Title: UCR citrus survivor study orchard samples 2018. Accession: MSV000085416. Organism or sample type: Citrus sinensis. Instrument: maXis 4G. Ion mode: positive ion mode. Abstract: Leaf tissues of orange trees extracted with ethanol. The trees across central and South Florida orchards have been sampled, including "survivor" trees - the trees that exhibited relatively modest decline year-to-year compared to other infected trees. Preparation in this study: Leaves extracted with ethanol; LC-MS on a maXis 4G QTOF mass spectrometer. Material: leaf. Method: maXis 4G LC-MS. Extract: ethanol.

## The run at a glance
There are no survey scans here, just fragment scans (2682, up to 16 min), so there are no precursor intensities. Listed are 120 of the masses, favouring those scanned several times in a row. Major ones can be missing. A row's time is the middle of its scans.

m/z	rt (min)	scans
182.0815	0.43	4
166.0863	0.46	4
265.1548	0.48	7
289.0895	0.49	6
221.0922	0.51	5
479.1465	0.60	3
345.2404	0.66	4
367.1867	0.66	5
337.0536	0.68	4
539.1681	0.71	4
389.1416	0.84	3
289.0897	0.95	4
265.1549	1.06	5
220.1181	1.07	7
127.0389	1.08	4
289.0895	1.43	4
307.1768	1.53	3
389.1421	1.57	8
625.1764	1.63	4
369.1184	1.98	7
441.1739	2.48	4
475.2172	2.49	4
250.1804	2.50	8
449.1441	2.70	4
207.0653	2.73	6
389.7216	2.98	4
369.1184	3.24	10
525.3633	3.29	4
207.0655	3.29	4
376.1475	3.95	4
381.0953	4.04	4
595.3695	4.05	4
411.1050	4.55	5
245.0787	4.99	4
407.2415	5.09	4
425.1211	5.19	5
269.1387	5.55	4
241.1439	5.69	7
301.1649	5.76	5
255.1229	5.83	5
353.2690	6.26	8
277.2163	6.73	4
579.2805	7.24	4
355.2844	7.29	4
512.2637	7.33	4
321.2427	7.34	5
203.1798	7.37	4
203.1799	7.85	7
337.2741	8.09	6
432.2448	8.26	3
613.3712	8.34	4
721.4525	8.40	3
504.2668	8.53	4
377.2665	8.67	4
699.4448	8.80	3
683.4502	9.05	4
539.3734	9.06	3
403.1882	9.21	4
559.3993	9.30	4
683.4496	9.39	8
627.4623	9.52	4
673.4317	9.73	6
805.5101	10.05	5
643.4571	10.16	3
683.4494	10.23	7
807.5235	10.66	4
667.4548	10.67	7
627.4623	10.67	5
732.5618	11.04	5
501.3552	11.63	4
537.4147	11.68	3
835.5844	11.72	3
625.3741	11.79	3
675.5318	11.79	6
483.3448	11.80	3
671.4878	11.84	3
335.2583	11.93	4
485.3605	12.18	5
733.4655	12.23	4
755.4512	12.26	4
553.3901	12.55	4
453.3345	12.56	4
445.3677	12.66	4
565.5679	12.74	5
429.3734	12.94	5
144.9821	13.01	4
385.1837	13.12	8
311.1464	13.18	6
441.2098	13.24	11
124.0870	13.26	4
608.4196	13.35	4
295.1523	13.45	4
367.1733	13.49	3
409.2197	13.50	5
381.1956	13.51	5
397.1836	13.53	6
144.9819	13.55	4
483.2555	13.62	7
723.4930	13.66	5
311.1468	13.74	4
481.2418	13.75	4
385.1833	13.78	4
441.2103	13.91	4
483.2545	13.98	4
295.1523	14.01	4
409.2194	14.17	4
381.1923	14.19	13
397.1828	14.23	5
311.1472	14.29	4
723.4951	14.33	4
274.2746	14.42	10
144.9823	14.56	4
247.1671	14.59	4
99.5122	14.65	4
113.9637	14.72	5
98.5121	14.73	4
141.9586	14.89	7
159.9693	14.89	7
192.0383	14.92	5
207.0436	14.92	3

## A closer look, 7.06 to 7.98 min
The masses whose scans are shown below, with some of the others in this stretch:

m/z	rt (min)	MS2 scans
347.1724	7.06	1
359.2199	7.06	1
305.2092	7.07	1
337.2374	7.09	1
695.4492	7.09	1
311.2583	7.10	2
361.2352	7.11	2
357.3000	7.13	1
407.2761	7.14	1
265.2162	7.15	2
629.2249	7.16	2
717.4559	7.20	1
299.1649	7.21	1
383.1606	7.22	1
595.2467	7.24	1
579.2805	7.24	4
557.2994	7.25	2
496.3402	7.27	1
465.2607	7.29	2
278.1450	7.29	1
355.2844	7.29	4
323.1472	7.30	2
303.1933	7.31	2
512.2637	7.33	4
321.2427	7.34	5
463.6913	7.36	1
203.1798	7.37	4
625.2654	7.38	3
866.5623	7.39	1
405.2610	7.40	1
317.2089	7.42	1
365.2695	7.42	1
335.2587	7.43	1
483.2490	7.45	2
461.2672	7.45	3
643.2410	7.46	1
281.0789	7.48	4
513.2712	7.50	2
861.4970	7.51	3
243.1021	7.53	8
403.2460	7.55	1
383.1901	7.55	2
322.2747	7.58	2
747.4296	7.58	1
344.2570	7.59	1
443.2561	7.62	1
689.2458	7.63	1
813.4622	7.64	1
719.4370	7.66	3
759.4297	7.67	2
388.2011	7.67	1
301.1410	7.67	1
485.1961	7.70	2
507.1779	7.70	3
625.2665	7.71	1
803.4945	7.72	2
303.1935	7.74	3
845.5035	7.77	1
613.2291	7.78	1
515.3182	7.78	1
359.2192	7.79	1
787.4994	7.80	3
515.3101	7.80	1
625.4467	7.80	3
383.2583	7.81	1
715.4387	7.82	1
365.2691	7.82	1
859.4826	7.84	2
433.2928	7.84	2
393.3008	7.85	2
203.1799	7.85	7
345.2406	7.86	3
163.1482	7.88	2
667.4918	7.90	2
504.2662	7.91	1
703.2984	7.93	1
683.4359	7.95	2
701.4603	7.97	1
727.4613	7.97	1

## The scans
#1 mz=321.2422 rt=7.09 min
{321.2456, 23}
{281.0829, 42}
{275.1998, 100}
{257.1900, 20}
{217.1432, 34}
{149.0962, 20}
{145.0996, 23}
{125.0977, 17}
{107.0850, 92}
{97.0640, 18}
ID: The ion is C20H33O3+. This scan alone may not settle the call.
Annotated peaks:
  97.0640 C6H9O+
  107.0850 C8H11+
  149.0962 C10H13O+
  257.1900 C18H25O+
  275.1998 C18H27O2+ (loss of C2H6O)
  321.2456 precursor

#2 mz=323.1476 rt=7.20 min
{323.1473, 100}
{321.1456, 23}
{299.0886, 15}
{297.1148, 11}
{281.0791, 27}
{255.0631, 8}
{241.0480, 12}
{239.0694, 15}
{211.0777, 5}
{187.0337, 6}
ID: Not annotated.

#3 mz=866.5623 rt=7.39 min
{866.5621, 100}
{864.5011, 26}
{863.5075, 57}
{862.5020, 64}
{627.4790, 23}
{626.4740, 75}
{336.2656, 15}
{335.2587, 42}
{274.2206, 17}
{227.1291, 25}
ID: No confident match or formula.

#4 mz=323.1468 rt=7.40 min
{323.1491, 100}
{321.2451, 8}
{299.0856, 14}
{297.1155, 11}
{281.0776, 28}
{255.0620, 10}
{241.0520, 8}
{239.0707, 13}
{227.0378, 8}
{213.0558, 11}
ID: Unknown.

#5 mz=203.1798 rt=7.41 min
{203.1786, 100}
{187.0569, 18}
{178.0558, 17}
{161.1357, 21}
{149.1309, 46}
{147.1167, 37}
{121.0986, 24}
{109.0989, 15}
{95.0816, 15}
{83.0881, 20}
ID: Ion formula probably C15H23+. May be an in-source fragment. Some main peaks are unassigned, so the spectrum may be mixed.

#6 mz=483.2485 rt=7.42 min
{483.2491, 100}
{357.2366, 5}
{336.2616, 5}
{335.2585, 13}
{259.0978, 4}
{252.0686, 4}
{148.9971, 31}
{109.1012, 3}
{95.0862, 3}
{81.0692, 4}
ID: Tentatively CCC=CCC=CCC=CCCCCCCCC(=O)OCC(O)COP(=O)(O)OCC or a related isomer (C23H41O7P, [M+Na]+). Likely class: Glycerophospholipids.
Candidates for C23H41O7P [M+Na]+, with the chance of each:
  CCC=CCC=CCC=CCCCCCCCC(=O)OCC(O)COP(=O)(O)OCC, p=0.43
  CCC=CCC=CCC=CCCCCCCCC(=O)OC(CO)COP(=O)(O)OCC (in silico), p=0.03
  not listed, p=0.54
Annotated peaks:
  81.0692 C6H9+
  95.0862 C7H11+
  109.1012 C8H13+
  148.9971 C2H7NaO4P+
  335.2585 C21H35O3+
  483.2491 precursor

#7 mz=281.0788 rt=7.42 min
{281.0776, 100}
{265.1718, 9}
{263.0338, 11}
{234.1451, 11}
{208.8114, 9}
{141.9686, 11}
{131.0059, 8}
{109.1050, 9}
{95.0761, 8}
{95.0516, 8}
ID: Ion formula probably C15H14NaO4+. This scan alone may not settle the call.

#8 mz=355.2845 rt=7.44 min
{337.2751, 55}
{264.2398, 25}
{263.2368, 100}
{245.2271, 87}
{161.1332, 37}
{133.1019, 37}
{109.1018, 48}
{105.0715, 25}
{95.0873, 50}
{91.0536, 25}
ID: C21H39O4+; most likely C21H38O4 as [M+H]+. No structure assigned.

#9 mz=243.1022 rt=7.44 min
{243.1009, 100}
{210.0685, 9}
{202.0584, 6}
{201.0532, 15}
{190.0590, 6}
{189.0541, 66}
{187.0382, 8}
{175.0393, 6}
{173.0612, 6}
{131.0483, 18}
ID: The ion is C15H15O3+. Likely class: Coumarins and derivatives. This scan alone may not settle the call.
Candidates, with the chance of each:
  Auraptenol, C=C(C)C(O)Cc1c(OC)ccc2ccc(=O)oc12 as [M+H-H2O]+, p=0.19
  Meranzin, COc1ccc2ccc(=O)oc2c1CC(O)C(C)(C)O as [M+H-2H2O]+, p=0.06
  Micromarin F, COc1ccc2ccc(=O)oc2c1CC=C(C)CO as [M+H-H2O]+, p=0.04
  not listed, p=0.71
Annotated peaks:
  131.0483 C9H7O+
  175.0393 C10H7O3+ (loss of C5H8)
  187.0382 C11H7O3+ (loss of C4H8)
  189.0541 C11H9O3+ (loss of C4H6)
  243.1009 precursor

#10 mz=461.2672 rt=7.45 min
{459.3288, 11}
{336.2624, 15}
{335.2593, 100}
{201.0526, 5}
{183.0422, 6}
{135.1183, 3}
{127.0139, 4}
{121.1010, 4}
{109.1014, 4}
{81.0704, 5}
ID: Appears at about the same time as scan 6, and together they fit one molecule, C23H41O7P, as [M+Na]+ there and [M+H]+ here. The ion is then C23H42O7P+.

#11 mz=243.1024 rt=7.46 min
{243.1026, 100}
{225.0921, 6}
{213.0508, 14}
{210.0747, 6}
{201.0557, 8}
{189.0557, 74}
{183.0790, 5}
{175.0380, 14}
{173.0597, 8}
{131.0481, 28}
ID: Ion formula probably C15H15O3+.

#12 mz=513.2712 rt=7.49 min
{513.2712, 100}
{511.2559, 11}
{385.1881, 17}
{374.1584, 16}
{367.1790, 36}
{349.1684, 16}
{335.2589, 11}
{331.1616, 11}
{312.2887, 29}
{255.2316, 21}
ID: No confident match or formula.

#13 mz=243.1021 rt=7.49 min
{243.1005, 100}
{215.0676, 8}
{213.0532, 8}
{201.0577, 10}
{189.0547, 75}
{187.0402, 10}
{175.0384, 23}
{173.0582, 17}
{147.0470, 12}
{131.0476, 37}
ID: The ion is C15H15O3+. This scan alone may not settle the call.

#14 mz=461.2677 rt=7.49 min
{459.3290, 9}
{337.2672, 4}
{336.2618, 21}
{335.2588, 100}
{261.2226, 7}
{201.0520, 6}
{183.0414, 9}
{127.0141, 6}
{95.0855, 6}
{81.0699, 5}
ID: Comes out with scan 6, and together they fit one molecule, C23H41O7P, as [M+Na]+ there and [M+H]+ here. That would make the ion C23H42O7P+.
Candidates for C23H41O7P [M+H]+, with the chance of each:
  CCC=CCC=CCC=CCCCCCCCC(=O)OCC(O)COP(=O)(O)OCC, p=0.44
  not listed, p=0.56
Annotated peaks:
  81.0699 C6H9+
  95.0855 C7H11+
  183.0414 C5H12O5P+
  201.0520 C5H14O6P+
  335.2588 C21H35O3+

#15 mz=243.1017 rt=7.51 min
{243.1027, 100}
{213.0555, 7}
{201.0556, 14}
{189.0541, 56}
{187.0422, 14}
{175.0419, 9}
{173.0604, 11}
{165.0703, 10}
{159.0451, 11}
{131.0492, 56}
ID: The ion is C15H15O3+. This scan alone may not settle the call.
Candidates, with the chance of each:
  Auraptenol, C=C(C)C(O)Cc1c(OC)ccc2ccc(=O)oc12 as [M+H-H2O]+, p=0.28
  Meranzin, COc1ccc2ccc(=O)oc2c1CC(O)C(C)(C)O as [M+H-2H2O]+, p=0.05
  not listed, p=0.67
Annotated peaks:
  131.0492 C9H7O+
  165.0703 C13H9+ (loss of C2H6O3)
  173.0604 C11H9O2+ (loss of C4H6O)
  189.0541 C11H9O3+ (loss of C4H6)
  243.1027 precursor

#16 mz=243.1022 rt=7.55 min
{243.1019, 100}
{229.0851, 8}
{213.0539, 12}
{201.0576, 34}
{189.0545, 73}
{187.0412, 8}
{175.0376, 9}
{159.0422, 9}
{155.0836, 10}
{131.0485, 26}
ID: The ion is C15H15O3+. This scan alone may not settle the call.
Candidates for C15H16O4 [M+H-H2O]+, with the chance of each:
  Auraptenol, C=C(C)C(O)Cc1c(OC)ccc2ccc(=O)oc12, p=0.19
  Micromarin F, COc1ccc2ccc(=O)oc2c1CC=C(C)CO, p=0.06
  not listed, p=0.75
Annotated peaks:
  131.0485 C9H7O+
  189.0545 C11H9O3+ (loss of C4H6)
  213.0539 C13H9O3+ (loss of C2H6)
  229.0851 C14H13O3+ (loss of CH2)
  243.1019 precursor

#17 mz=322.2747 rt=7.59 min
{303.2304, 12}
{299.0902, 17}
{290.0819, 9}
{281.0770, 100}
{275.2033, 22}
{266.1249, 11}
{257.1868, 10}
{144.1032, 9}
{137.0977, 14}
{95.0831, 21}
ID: Ion formula probably C20H36NO2+. Some main peaks are unassigned, so the spectrum may be mixed.

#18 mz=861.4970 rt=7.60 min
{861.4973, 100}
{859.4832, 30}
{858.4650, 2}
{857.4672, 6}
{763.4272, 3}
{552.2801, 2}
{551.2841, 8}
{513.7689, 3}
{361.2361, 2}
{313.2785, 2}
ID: Ion formula probably C45H74NaO14+.

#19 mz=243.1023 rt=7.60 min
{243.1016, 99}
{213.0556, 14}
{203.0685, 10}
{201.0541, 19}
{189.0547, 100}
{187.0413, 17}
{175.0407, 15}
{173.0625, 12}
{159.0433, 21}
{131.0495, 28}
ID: C15H15O3+; most likely C15H14O3 as [M+H]+. No structure assigned. This scan alone may not settle the call.
Candidates, with the chance of each:
  Auraptenol, C=C(C)C(O)Cc1c(OC)ccc2ccc(=O)oc12 as [M+H-H2O]+, p=0.13
  Meranzin, COc1ccc2ccc(=O)oc2c1CC(O)C(C)(C)O as [M+H-2H2O]+, p=0.06
  not listed, p=0.81
Annotated peaks:
  131.0495 C9H7O+
  159.0433 C10H7O2+ (loss of C5H8O)
  189.0547 C11H9O3+ (loss of C4H6)
  201.0541 C12H9O3+ (loss of C3H6)
  243.1016 precursor

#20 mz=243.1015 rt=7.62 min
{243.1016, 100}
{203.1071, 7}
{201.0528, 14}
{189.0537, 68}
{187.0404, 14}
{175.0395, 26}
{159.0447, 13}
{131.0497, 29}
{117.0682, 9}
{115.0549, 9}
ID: The ion is C15H15O3+. This scan alone may not settle the call.
Candidates for C15H16O4 [M+H-H2O]+, with the chance of each:
  Auraptenol, C=C(C)C(O)Cc1c(OC)ccc2ccc(=O)oc12, p=0.19
  Micromarin F, COc1ccc2ccc(=O)oc2c1CC=C(C)CO, p=0.06
  not listed, p=0.75
Annotated peaks:
  115.0549 C9H7+
  131.0497 C9H7O+
  159.0447 C10H7O2+ (loss of C5H8O)
  175.0395 C10H7O3+ (loss of C5H8)
  189.0537 C11H9O3+ (loss of C4H6)
  243.1016 precursor

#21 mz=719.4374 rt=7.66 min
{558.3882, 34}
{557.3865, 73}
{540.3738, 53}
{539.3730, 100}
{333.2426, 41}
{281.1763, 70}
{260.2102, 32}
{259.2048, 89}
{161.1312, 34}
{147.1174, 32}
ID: Ion formula probably C40H63O11+. This scan alone may not settle the call.
Candidates for C40H62O11 [M+H]+, with the chance of each:
  Hebelomic Acid F, CC(=O)OC1OC(C(C)(C)O)CCC1C1CCC2(C)C3=C(CCC12C)C1(C)CC(OC(=O)CC(C)(O)CC(=O)O)C(OC(C)=O)C(C)(C)C1CC3, p=0.10
  not listed, p=0.90
Annotated peaks:
  147.1174 C11H15+
  259.2048 C18H27O+
  333.2426 C21H33O3+
  539.3730 C34H51O5+

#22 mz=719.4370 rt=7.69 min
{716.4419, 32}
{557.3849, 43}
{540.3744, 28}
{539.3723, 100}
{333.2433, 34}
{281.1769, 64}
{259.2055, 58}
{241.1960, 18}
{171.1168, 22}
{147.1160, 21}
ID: Ion formula probably C40H63O11+. This scan alone may not settle the call.
Candidates for C40H62O11 [M+H]+, with the chance of each:
  Hebelomic Acid F, CC(=O)OC1OC(C(C)(C)O)CCC1C1CCC2(C)C3=C(CCC12C)C1(C)CC(OC(=O)CC(C)(O)CC(=O)O)C(OC(C)=O)C(C)(C)C1CC3, p=0.10
  not listed, p=0.90
Annotated peaks:
  147.1160 C11H15+
  171.1168 C13H15+
  259.2055 C18H27O+
  333.2433 C21H33O3+
  539.3723 C34H51O5+
  557.3849 C34H53O6+

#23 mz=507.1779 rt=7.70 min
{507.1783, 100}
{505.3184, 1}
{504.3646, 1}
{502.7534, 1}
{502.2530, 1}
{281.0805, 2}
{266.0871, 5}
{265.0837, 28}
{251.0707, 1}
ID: Ion formula probably C30H28NaO6+.
Annotated peaks:
  265.0837 C15H14NaO3+
  281.0805 C17H13O4+
  507.1783 precursor

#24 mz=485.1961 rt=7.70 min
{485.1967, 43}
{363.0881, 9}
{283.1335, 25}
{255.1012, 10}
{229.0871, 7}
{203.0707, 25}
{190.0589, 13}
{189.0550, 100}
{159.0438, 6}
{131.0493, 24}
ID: C30H29O6+; most likely C30H28O6 as [M+H]+. No structure assigned. Likely class: Coumarins and derivatives.
Annotated peaks:
  131.0493 C9H7O+
  159.0438 C10H7O2+
  189.0550 C11H9O3+
  203.0707 C12H11O3+
  255.1012 C16H15O3+
  283.1335 C18H19O3+
  485.1967 precursor

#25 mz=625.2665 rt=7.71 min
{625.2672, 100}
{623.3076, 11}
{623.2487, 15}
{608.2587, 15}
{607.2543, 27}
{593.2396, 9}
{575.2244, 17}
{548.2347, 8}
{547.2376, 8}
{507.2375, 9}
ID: Ion formula probably C35H37N4O7+.

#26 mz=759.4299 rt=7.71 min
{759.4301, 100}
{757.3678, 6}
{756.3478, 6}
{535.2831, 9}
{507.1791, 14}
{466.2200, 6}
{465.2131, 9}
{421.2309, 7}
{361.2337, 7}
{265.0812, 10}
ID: Unknown.

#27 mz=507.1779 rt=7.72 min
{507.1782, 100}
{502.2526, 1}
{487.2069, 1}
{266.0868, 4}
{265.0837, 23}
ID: Appears at about the same time as scan 24, and the two masses fit one molecule, C30H28O6, as [M+H]+ there and [M+Na]+ here. That would make the ion C30H28NaO6+.
Annotated peaks:
  265.0837 C15H14NaO3+
  507.1782 precursor

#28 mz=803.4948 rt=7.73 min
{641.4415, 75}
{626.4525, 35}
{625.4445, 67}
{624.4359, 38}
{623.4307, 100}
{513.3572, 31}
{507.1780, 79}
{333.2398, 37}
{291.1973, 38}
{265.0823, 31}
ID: Neutral losses: C6H10O5 to 641.4415, C6H12O6 to 623.4307.

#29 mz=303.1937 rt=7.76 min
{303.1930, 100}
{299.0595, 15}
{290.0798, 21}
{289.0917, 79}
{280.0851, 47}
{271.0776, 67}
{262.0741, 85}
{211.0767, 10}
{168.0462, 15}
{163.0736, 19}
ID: Ion formula probably C17H28NaO3+. This scan alone may not settle the call. Some main peaks are unassigned, so the spectrum may be mixed.

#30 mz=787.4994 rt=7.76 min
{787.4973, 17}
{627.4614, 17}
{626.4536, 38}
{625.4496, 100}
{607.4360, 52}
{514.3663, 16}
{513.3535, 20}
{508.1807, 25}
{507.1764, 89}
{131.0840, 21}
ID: Neutral losses: C6H12O6 to 607.4360.

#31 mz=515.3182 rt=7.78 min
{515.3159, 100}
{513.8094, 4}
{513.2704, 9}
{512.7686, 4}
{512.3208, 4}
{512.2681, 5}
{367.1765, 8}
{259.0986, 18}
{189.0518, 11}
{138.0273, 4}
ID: No confident match or formula.

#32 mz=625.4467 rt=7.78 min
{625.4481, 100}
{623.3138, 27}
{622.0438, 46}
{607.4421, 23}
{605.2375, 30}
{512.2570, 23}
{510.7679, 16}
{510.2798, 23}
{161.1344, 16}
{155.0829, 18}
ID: Unknown.

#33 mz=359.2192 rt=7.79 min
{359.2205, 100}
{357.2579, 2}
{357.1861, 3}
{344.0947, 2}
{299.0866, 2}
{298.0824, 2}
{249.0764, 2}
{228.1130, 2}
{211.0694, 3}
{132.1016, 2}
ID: Ion formula probably C20H32NaO4+.

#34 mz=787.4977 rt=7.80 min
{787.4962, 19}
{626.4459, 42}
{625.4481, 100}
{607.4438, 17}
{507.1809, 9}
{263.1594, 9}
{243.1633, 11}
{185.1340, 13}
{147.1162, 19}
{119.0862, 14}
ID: Small ions: 147.1162 C11H15+.

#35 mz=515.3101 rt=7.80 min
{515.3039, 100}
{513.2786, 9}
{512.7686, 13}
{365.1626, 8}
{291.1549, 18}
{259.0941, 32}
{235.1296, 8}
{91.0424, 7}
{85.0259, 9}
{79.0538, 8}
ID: Small ions: 79.0538 C6H7+.

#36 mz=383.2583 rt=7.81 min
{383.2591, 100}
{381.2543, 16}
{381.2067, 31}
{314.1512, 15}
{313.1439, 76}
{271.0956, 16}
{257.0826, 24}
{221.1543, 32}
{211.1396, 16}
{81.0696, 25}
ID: Ion formula probably C25H35O3+. Some main peaks are unassigned, so the spectrum may be mixed.

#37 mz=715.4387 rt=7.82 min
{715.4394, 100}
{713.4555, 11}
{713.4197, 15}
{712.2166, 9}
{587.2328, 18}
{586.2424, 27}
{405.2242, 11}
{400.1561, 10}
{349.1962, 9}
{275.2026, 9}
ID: Ion formula probably C39H64NaO10+. This scan alone may not settle the call.

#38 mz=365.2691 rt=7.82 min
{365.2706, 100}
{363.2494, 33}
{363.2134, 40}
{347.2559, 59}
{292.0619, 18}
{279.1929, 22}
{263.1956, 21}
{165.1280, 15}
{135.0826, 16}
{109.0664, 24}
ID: Not annotated.

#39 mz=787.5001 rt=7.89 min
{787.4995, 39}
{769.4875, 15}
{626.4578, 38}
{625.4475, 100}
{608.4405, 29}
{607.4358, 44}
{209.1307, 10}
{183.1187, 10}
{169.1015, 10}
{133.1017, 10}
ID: Ion formula probably C45H71O11+.
Annotated peaks:
  133.1017 C10H13+
  169.1015 C13H13+
  607.4358 C39H59O5+
  625.4475 C39H61O6+
  769.4875 C45H69O10+ (loss of H2O)
  787.4995 precursor

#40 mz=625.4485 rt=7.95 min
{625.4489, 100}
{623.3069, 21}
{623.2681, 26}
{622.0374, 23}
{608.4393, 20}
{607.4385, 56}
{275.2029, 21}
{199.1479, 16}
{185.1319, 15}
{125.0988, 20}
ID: Neutral losses: H2O to 607.4385.

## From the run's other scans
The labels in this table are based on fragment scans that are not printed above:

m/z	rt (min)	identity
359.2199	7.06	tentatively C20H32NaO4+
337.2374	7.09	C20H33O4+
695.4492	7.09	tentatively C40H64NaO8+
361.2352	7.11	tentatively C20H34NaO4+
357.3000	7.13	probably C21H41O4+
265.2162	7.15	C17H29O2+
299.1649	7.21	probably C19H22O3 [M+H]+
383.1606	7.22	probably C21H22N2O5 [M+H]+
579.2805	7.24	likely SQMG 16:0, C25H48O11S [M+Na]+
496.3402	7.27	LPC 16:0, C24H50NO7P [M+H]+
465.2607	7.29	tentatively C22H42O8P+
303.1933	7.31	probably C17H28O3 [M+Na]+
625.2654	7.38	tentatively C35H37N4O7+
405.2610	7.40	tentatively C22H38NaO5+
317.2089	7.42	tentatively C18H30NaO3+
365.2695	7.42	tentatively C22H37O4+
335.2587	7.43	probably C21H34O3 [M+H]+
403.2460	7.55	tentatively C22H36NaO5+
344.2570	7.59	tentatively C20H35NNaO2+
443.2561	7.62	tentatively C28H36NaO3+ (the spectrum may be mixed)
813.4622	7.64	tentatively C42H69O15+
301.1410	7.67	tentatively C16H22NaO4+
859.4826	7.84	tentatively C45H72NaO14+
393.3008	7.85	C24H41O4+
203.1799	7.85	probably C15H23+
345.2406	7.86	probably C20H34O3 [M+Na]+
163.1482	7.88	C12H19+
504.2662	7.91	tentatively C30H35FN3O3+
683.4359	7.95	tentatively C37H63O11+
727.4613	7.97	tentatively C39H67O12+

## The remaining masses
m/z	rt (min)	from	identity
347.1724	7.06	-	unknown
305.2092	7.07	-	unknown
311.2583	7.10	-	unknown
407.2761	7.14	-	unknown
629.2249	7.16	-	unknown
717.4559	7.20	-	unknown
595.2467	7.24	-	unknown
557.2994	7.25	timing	probably [M+H]+ of the molecule that gives 579.2805 (likely SQMG 16:0)
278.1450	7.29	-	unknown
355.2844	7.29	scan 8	probably C21H38O4 [M+H]+
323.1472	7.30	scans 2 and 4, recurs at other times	unknown (perhaps background, or a peak's tail)
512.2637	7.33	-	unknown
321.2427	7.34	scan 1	probably C20H33O3+
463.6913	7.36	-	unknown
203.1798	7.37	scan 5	tentatively C15H23+ (the spectrum may be mixed)
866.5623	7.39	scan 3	unknown
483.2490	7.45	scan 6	tentatively CCC=CCC=CCC=CCCCCCCCC(=O)OCC(O)COP(=O)(O)OCC or an isomer, C23H41O7P [M+Na]+
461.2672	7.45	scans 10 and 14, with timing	probably [M+H]+ of the molecule that gives 483.2490 (tentatively CCC=CCC=CCC=CCCCCCCCC(=O)OCC(O)COP(=O)(O)OCC or an isomer)
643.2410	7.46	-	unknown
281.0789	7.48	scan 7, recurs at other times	tentatively C15H14NaO4+ (perhaps background, or a peak's tail)
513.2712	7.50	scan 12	unknown
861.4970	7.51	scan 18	tentatively C45H74NaO14+
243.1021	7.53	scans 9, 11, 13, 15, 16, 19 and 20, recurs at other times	probably C15H14O3 [M+H]+ (perhaps background, or a peak's tail)
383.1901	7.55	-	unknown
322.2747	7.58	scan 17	tentatively C20H36NO2+ (the spectrum may be mixed)
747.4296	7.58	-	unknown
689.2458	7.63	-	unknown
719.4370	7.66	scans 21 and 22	tentatively C40H63O11+
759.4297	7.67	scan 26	unknown
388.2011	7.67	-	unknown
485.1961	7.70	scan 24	probably C30H28O6 [M+H]+
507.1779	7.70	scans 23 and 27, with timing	probably [M+Na]+ of the molecule that gives 485.1961 (C30H28O6)
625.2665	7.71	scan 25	tentatively C35H37N4O7+
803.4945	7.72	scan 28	unknown
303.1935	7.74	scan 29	tentatively C17H28NaO3+ (the spectrum may be mixed)
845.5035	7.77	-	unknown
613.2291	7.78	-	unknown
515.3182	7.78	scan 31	unknown
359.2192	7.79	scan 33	tentatively C20H32NaO4+
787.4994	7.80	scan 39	tentatively C45H71O11+
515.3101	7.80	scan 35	unknown
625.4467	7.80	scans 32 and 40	unknown
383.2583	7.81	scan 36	tentatively C25H35O3+ (the spectrum may be mixed)
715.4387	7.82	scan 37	tentatively C39H64NaO10+
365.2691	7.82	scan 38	unknown
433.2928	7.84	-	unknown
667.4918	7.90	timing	probably [2M+Na]+ of the molecule that gives 345.2406 (C20H34O3)
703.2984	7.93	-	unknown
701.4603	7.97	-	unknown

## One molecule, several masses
- At 7.24 min, 2 masses probably come from one molecule, likely SQMG 16:0 (C25H48O11S): 579.2805 [M+Na]+ and 557.2994 [M+H]+.
- At 7.45 min, 2 masses probably come from one molecule, tentatively CCC=CCC=CCC=CCCCCCCCC(=O)OCC(O)COP(=O)(O)OCC or an isomer (C23H41O7P): 483.2490 [M+Na]+ and 461.2672 [M+H]+.
- At 7.70 min, 2 masses probably come from one molecule, C30H28O6: 485.1961 [M+H]+ and 507.1779 [M+Na]+.
- At 7.86 min, 2 masses probably come from one molecule, C20H34O3: 345.2406 [M+Na]+ and 667.4918 [2M+Na]+.